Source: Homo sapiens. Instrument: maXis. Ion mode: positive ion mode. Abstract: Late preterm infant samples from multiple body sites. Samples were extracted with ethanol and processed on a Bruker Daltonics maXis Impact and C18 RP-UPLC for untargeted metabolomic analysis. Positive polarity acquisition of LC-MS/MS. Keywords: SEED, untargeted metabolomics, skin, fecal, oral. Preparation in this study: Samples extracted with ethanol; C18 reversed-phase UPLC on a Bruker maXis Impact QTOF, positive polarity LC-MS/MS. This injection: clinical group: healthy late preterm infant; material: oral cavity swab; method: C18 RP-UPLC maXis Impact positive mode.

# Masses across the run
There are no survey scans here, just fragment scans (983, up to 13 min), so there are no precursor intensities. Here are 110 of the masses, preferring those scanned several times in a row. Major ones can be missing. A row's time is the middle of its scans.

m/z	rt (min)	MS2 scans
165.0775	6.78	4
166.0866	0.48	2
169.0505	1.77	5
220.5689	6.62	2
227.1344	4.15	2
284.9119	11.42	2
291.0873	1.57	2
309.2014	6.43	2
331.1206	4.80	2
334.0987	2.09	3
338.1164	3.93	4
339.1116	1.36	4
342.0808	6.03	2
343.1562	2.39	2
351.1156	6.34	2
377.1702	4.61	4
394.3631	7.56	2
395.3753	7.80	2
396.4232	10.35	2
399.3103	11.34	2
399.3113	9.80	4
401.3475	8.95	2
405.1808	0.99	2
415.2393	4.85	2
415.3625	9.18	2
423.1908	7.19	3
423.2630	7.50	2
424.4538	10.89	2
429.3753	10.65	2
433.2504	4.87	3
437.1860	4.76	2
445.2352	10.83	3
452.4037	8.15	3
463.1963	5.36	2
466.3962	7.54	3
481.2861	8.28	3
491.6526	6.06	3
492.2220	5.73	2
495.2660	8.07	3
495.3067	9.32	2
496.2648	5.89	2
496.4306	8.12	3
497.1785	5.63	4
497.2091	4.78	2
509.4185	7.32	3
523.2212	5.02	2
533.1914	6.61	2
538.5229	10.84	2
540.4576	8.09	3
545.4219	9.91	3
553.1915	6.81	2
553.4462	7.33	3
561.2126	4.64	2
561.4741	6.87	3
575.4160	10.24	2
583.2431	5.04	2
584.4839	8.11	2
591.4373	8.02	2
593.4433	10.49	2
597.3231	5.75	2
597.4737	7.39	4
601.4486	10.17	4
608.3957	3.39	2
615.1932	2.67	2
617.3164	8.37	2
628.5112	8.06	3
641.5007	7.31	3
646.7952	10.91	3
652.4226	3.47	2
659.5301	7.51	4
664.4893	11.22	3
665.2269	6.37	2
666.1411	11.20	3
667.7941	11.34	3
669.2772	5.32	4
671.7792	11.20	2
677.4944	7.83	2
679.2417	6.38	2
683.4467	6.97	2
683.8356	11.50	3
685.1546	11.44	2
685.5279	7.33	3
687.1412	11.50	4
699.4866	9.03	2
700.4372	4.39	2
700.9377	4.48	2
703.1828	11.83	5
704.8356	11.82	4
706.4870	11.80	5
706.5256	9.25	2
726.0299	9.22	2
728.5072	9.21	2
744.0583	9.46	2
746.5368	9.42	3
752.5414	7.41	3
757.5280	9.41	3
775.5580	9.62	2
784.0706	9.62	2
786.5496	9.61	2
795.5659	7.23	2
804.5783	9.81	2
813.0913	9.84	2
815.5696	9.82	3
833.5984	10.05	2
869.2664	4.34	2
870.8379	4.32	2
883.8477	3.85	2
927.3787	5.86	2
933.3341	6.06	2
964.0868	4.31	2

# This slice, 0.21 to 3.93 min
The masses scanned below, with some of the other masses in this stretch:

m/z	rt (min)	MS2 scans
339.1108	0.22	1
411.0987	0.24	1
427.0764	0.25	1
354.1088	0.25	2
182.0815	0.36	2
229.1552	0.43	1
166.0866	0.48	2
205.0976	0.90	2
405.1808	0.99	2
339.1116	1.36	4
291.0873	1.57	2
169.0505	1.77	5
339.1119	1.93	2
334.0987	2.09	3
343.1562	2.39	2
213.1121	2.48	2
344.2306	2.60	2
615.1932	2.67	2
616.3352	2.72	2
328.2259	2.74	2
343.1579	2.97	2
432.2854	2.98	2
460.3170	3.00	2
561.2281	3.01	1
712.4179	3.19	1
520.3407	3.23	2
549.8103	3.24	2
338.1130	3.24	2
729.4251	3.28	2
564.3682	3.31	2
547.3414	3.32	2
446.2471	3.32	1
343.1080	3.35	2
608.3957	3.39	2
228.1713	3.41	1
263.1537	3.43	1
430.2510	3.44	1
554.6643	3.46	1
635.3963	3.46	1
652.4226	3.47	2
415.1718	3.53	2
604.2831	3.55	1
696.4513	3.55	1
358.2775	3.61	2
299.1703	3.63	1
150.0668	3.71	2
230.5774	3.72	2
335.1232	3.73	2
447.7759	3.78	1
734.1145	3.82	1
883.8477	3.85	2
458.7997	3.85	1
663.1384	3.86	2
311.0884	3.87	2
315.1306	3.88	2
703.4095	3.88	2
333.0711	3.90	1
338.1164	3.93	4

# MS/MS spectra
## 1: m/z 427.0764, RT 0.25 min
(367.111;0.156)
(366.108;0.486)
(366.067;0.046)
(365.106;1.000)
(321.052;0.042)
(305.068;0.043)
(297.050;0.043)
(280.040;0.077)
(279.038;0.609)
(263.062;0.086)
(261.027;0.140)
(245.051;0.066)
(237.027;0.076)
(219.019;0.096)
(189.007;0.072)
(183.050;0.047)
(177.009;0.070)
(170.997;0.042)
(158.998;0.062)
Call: Candidate ion formulas, none certain: C18H21Cl2N4O2S+, score 0.19.

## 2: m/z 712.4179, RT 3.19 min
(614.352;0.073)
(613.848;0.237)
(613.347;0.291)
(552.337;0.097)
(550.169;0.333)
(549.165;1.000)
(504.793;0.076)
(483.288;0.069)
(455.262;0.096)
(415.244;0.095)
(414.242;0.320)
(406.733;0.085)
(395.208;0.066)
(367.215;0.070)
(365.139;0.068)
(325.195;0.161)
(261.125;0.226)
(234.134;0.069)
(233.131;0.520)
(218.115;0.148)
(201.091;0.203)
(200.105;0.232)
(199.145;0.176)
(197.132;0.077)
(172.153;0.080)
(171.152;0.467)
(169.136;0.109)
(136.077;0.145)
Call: No annotation.

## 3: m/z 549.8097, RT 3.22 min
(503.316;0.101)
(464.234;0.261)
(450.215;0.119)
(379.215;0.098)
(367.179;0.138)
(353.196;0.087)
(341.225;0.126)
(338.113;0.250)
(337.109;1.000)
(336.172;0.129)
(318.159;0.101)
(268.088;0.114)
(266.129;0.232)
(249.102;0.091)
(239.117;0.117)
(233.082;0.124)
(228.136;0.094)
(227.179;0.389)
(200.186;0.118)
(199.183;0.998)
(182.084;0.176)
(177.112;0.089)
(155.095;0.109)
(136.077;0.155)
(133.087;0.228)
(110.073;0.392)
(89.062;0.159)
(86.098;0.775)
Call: Small ions: 89.062 C4H9O2+, 86.098 C5H12N+. Often a marker: 89.062 (polyethylene glycol unit), 86.098 (leucine or isoleucine immonium); isomers are possible.

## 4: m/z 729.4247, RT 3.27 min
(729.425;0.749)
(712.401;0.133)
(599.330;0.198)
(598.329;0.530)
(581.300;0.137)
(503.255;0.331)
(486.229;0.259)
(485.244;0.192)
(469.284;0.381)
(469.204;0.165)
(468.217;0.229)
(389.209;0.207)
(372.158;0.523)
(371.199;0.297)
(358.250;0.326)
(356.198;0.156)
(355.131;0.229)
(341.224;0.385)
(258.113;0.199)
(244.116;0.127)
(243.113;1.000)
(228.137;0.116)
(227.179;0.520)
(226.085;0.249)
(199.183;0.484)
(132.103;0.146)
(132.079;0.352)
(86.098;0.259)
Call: Mass differences fit NH3 to 712.401. Small ions: 86.098 C5H12N+. Often a marker: 86.098 (leucine or isoleucine immonium); isomers are possible. Candidate ion formulas, none certain: C42H57N4O7+, score 0.08.

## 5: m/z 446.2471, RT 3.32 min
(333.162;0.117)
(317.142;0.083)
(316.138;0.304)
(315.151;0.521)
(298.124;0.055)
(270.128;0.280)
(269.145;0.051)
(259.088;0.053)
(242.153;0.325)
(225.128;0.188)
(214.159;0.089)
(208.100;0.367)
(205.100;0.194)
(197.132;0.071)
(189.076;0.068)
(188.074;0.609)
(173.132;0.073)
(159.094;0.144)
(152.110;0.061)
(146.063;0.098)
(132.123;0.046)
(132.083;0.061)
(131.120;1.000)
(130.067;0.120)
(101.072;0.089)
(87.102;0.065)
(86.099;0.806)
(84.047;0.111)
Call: Small ions: 131.120 C6H15N2O+, 101.072 C4H9N2O+, 86.099 C5H12N+. Often a marker: 86.099 (leucine or isoleucine immonium); isomers are possible.

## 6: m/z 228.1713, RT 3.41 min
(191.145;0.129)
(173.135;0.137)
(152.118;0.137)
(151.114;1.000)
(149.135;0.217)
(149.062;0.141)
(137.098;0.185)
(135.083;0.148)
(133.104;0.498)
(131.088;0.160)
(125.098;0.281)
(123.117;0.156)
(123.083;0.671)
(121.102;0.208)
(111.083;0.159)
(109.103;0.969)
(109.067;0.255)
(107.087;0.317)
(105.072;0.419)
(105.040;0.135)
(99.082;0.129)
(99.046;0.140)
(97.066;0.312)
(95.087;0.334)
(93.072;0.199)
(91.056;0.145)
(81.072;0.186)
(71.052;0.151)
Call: Small ions: 151.114 C10H15O+, 125.098 C8H13O+, 123.083 C8H11O+, 121.102 C9H13+, 109.103 C8H13+, 107.087 C8H11+, 95.087 C7H11+, 93.072 C7H9+, 81.072 C6H9+. Candidate ion formulas, none certain: C11H22N3O2+, score 0.28.

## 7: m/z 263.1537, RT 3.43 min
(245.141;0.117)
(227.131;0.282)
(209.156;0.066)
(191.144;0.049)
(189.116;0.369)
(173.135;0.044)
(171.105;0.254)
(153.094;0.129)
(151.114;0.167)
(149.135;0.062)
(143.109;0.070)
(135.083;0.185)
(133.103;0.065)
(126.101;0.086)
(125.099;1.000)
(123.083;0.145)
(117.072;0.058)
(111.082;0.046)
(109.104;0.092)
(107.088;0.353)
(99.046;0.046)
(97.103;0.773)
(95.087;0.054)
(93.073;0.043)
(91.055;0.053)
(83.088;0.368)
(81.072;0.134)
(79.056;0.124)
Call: Mass differences fit 2 H2O to 227.131. Small ions: 143.109 C8H15O2+, 107.088 C8H11+, 97.103 C7H13+, 95.087 C7H11+, 83.088 C6H11+, 81.072 C6H9+, 79.056 C6H7+.

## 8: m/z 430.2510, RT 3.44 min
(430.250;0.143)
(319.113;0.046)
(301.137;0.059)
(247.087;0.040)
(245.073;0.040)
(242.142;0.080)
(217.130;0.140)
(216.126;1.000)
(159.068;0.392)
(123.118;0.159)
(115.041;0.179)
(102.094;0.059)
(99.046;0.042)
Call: Likely COC(=O)CCC(=O)OCCN1C(C)(C)CC(OC(=O)CCC(=O)OC)CC1(C)C (C21H35NO8, [M+H]+). Class: Carboxylic acids and derivatives.
Ranked candidates for C21H35NO8 [M+H]+: COC(=O)CCC(=O)OCCN1C(C)(C)CC(OC(=O)CCC(=O)OC)CC1(C)C 0.77; something else 0.23
Fragment ions: m/z 430.250 precursor; m/z 242.142 C12H20NO4+; m/z 216.126 C10H18NO4+; m/z 123.118 C9H15+; m/z 99.046 C5H7O2+

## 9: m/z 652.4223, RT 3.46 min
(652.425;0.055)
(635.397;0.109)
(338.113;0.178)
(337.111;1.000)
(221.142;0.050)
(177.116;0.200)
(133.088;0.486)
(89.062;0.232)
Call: Tentative composition C32H62NO12+. This spectrum alone may not be enough to confirm it.

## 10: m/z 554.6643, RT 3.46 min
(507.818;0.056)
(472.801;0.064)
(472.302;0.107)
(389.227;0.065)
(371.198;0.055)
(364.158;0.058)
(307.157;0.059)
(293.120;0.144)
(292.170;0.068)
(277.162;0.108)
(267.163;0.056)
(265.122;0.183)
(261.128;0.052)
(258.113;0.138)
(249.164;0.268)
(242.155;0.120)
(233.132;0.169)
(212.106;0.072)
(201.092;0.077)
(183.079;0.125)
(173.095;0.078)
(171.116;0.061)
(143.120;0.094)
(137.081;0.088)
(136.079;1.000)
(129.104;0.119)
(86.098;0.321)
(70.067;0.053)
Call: Small ions: 129.104 C6H13N2O+, 86.098 C5H12N+, 70.067 C4H8N+. Often a marker: 86.098 (leucine or isoleucine immonium); isomers are possible.

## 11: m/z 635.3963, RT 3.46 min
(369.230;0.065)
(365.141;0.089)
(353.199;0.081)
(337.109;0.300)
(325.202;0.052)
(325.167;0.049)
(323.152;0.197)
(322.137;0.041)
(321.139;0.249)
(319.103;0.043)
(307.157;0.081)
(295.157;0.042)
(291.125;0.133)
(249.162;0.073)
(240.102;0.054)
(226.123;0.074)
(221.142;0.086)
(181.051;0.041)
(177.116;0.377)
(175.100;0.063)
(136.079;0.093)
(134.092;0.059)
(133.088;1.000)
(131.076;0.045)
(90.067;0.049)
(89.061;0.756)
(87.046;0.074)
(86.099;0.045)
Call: Small ions: 89.061 C4H9O2+, 87.046 C4H7O2+. Often a marker: 89.061 (polyethylene glycol unit); isomers are possible.

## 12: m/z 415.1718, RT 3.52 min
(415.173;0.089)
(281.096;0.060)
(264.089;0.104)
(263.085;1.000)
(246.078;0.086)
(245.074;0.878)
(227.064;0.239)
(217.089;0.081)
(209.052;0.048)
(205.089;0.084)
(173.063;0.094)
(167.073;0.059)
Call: Candidate ion formulas, none certain: C22H27N2O4S+, score 0.13.

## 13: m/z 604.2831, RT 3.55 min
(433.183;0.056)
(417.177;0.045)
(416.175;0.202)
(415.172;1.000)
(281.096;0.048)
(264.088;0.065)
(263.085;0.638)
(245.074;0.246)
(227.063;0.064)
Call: Tentative composition C30H39N5NaO7+. Another ion of the same compound would help confirm this.

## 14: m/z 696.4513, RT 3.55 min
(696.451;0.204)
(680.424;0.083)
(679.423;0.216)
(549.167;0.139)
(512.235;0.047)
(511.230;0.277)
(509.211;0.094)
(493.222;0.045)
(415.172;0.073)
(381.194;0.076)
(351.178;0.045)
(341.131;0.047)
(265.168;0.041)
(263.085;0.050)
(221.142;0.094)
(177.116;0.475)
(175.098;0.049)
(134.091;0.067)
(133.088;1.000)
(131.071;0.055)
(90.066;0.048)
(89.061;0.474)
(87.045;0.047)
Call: Mass differences fit NH3 to 679.423. Small ions: 89.061 C4H9O2+. Often a marker: 89.061 (polyethylene glycol unit); isomers are possible.

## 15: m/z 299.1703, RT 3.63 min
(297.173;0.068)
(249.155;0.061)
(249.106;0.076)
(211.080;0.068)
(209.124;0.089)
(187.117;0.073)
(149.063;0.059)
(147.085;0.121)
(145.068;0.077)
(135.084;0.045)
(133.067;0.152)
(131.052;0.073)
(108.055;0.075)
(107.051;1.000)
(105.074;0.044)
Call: Candidate ion formulas, none certain: C16H27O3S+, score 0.27.

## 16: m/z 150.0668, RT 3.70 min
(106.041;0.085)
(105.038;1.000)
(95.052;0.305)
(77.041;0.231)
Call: C7H8N3O+; most likely C7H7N3O as [M+H]+. No structure assigned. Much of the strong signal is not assigned to this ion.

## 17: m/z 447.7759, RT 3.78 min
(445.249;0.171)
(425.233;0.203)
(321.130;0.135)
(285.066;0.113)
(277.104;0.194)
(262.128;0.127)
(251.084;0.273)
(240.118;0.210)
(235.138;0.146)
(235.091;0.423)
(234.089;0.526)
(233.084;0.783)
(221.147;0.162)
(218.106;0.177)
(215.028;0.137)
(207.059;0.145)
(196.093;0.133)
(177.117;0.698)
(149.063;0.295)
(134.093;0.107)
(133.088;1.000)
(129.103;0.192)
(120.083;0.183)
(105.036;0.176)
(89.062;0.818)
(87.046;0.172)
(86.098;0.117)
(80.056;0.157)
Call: Small ions: 89.062 C4H9O2+, 87.046 C4H7O2+, 86.098 C5H12N+. Often a marker: 89.062 (polyethylene glycol unit); isomers are possible.

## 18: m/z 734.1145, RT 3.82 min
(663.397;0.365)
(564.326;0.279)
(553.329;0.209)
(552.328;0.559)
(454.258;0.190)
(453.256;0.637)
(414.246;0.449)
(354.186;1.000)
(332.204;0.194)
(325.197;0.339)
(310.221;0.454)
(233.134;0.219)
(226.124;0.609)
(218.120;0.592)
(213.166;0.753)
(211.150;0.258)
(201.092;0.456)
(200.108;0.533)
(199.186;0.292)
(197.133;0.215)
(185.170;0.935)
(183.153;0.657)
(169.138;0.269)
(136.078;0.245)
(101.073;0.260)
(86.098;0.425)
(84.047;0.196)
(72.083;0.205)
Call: Small ions: 101.073 C4H9N2O+, 86.098 C5H12N+, 72.083 C4H10N+. Often a marker: 86.098 (leucine or isoleucine immonium); isomers are possible.

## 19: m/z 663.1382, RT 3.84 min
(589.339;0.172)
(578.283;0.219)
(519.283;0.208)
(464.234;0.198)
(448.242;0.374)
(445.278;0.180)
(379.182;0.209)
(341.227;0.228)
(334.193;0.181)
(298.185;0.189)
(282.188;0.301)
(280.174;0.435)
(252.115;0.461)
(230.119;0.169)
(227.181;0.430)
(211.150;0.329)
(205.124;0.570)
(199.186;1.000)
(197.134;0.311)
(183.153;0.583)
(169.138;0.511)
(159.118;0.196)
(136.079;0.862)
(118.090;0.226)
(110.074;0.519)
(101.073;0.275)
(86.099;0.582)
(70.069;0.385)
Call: Small ions: 101.073 C4H9N2O+.

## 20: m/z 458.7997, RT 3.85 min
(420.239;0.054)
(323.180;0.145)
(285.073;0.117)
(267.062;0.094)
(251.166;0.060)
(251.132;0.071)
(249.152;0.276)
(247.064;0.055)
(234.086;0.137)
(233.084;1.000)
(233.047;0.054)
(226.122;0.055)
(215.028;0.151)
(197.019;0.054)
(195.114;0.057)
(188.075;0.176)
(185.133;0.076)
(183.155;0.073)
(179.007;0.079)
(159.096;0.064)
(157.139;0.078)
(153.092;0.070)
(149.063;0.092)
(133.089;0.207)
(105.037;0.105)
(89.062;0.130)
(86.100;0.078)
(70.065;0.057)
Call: Small ions: 89.062 C4H9O2+, 70.065 C4H8N+.

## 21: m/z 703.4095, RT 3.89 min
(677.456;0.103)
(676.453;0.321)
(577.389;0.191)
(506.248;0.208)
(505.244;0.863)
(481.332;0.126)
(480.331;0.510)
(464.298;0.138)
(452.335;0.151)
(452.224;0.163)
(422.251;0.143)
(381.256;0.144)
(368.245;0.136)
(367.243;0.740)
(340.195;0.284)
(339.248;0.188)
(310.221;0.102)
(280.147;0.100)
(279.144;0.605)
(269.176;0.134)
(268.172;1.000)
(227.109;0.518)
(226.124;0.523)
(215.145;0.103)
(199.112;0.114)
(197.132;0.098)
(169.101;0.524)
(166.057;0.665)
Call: Level 4: C46H52F2N2O2 | [M+H]+.
Fragment ions: m/z 505.244 C34H31F2N2+; m/z 452.224 C31H28F2N+; m/z 227.109 C15H15O2+; m/z 197.132 C15H17+

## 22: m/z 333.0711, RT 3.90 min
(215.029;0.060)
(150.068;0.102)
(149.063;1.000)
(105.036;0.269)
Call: Candidate ion formulas, none certain: C16H14FN2O3S+, score 0.10.

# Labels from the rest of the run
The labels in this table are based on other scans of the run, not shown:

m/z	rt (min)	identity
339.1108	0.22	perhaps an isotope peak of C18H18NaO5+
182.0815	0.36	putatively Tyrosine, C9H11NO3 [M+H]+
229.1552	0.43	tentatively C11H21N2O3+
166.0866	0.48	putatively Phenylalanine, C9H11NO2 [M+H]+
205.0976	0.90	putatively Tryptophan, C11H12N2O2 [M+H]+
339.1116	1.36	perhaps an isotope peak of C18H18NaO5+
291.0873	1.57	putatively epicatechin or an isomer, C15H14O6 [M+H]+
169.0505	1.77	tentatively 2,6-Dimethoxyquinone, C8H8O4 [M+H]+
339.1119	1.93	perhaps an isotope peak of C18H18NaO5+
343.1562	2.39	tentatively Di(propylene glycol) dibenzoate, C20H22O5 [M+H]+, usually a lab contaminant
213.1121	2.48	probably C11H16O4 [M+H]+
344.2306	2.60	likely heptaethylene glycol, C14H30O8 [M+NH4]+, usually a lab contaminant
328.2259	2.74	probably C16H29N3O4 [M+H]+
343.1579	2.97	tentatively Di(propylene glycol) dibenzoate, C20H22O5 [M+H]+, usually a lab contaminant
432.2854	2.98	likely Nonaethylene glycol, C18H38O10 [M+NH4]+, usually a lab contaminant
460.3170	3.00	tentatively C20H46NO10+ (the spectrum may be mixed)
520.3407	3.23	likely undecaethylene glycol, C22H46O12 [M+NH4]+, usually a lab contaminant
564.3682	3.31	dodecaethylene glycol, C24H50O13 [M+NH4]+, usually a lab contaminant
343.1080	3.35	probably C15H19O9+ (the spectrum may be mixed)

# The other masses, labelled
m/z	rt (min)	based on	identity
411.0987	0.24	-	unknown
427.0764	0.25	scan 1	unknown
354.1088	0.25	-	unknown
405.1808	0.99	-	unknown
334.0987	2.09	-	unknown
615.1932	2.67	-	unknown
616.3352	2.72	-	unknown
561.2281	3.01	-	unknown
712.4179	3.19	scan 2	unknown
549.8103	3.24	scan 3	unknown
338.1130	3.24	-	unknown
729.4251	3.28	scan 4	unknown
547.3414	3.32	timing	probably [M+H]+ of the molecule that gives 564.3682 (dodecaethylene glycol), usually a lab contaminant
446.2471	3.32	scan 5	unknown
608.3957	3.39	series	probably a PEG-type polymer or detergent, in a series with steps of C2H4O
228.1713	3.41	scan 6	unknown
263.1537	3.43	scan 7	unknown
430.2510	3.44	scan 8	likely COC(=O)CCC(=O)OCCN1C(C)(C)CC(OC(=O)CCC(=O)OC)CC1(C)C, C21H35NO8 [M+H]+, usually a lab contaminant
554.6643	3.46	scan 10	unknown
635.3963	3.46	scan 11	unknown
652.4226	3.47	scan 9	tentatively C32H62NO12+, in a PEG-type series, so probably a contaminant
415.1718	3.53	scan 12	unknown
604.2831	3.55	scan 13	tentatively C30H39N5NaO7+
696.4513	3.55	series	probably a PEG-type polymer or detergent, in a series with steps of C2H4O
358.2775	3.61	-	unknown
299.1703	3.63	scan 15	unknown
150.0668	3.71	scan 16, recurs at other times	probably C7H7N3O [M+H]+ (the spectrum may be mixed) (perhaps background, or a peak's tail)
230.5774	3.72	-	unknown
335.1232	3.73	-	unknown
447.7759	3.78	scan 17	unknown
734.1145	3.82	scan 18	unknown
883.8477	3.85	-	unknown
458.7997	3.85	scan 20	unknown
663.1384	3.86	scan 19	unknown
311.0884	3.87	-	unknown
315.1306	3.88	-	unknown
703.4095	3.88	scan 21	probably C46H52F2N2O2 [M+H]+
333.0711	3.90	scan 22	unknown
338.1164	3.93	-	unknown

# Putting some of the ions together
- At 3.31 min, 2 masses probably come from one molecule, dodecaethylene glycol (C24H50O13), usually a lab contaminant: 564.3682 [M+NH4]+ and 547.3414 [M+H]+.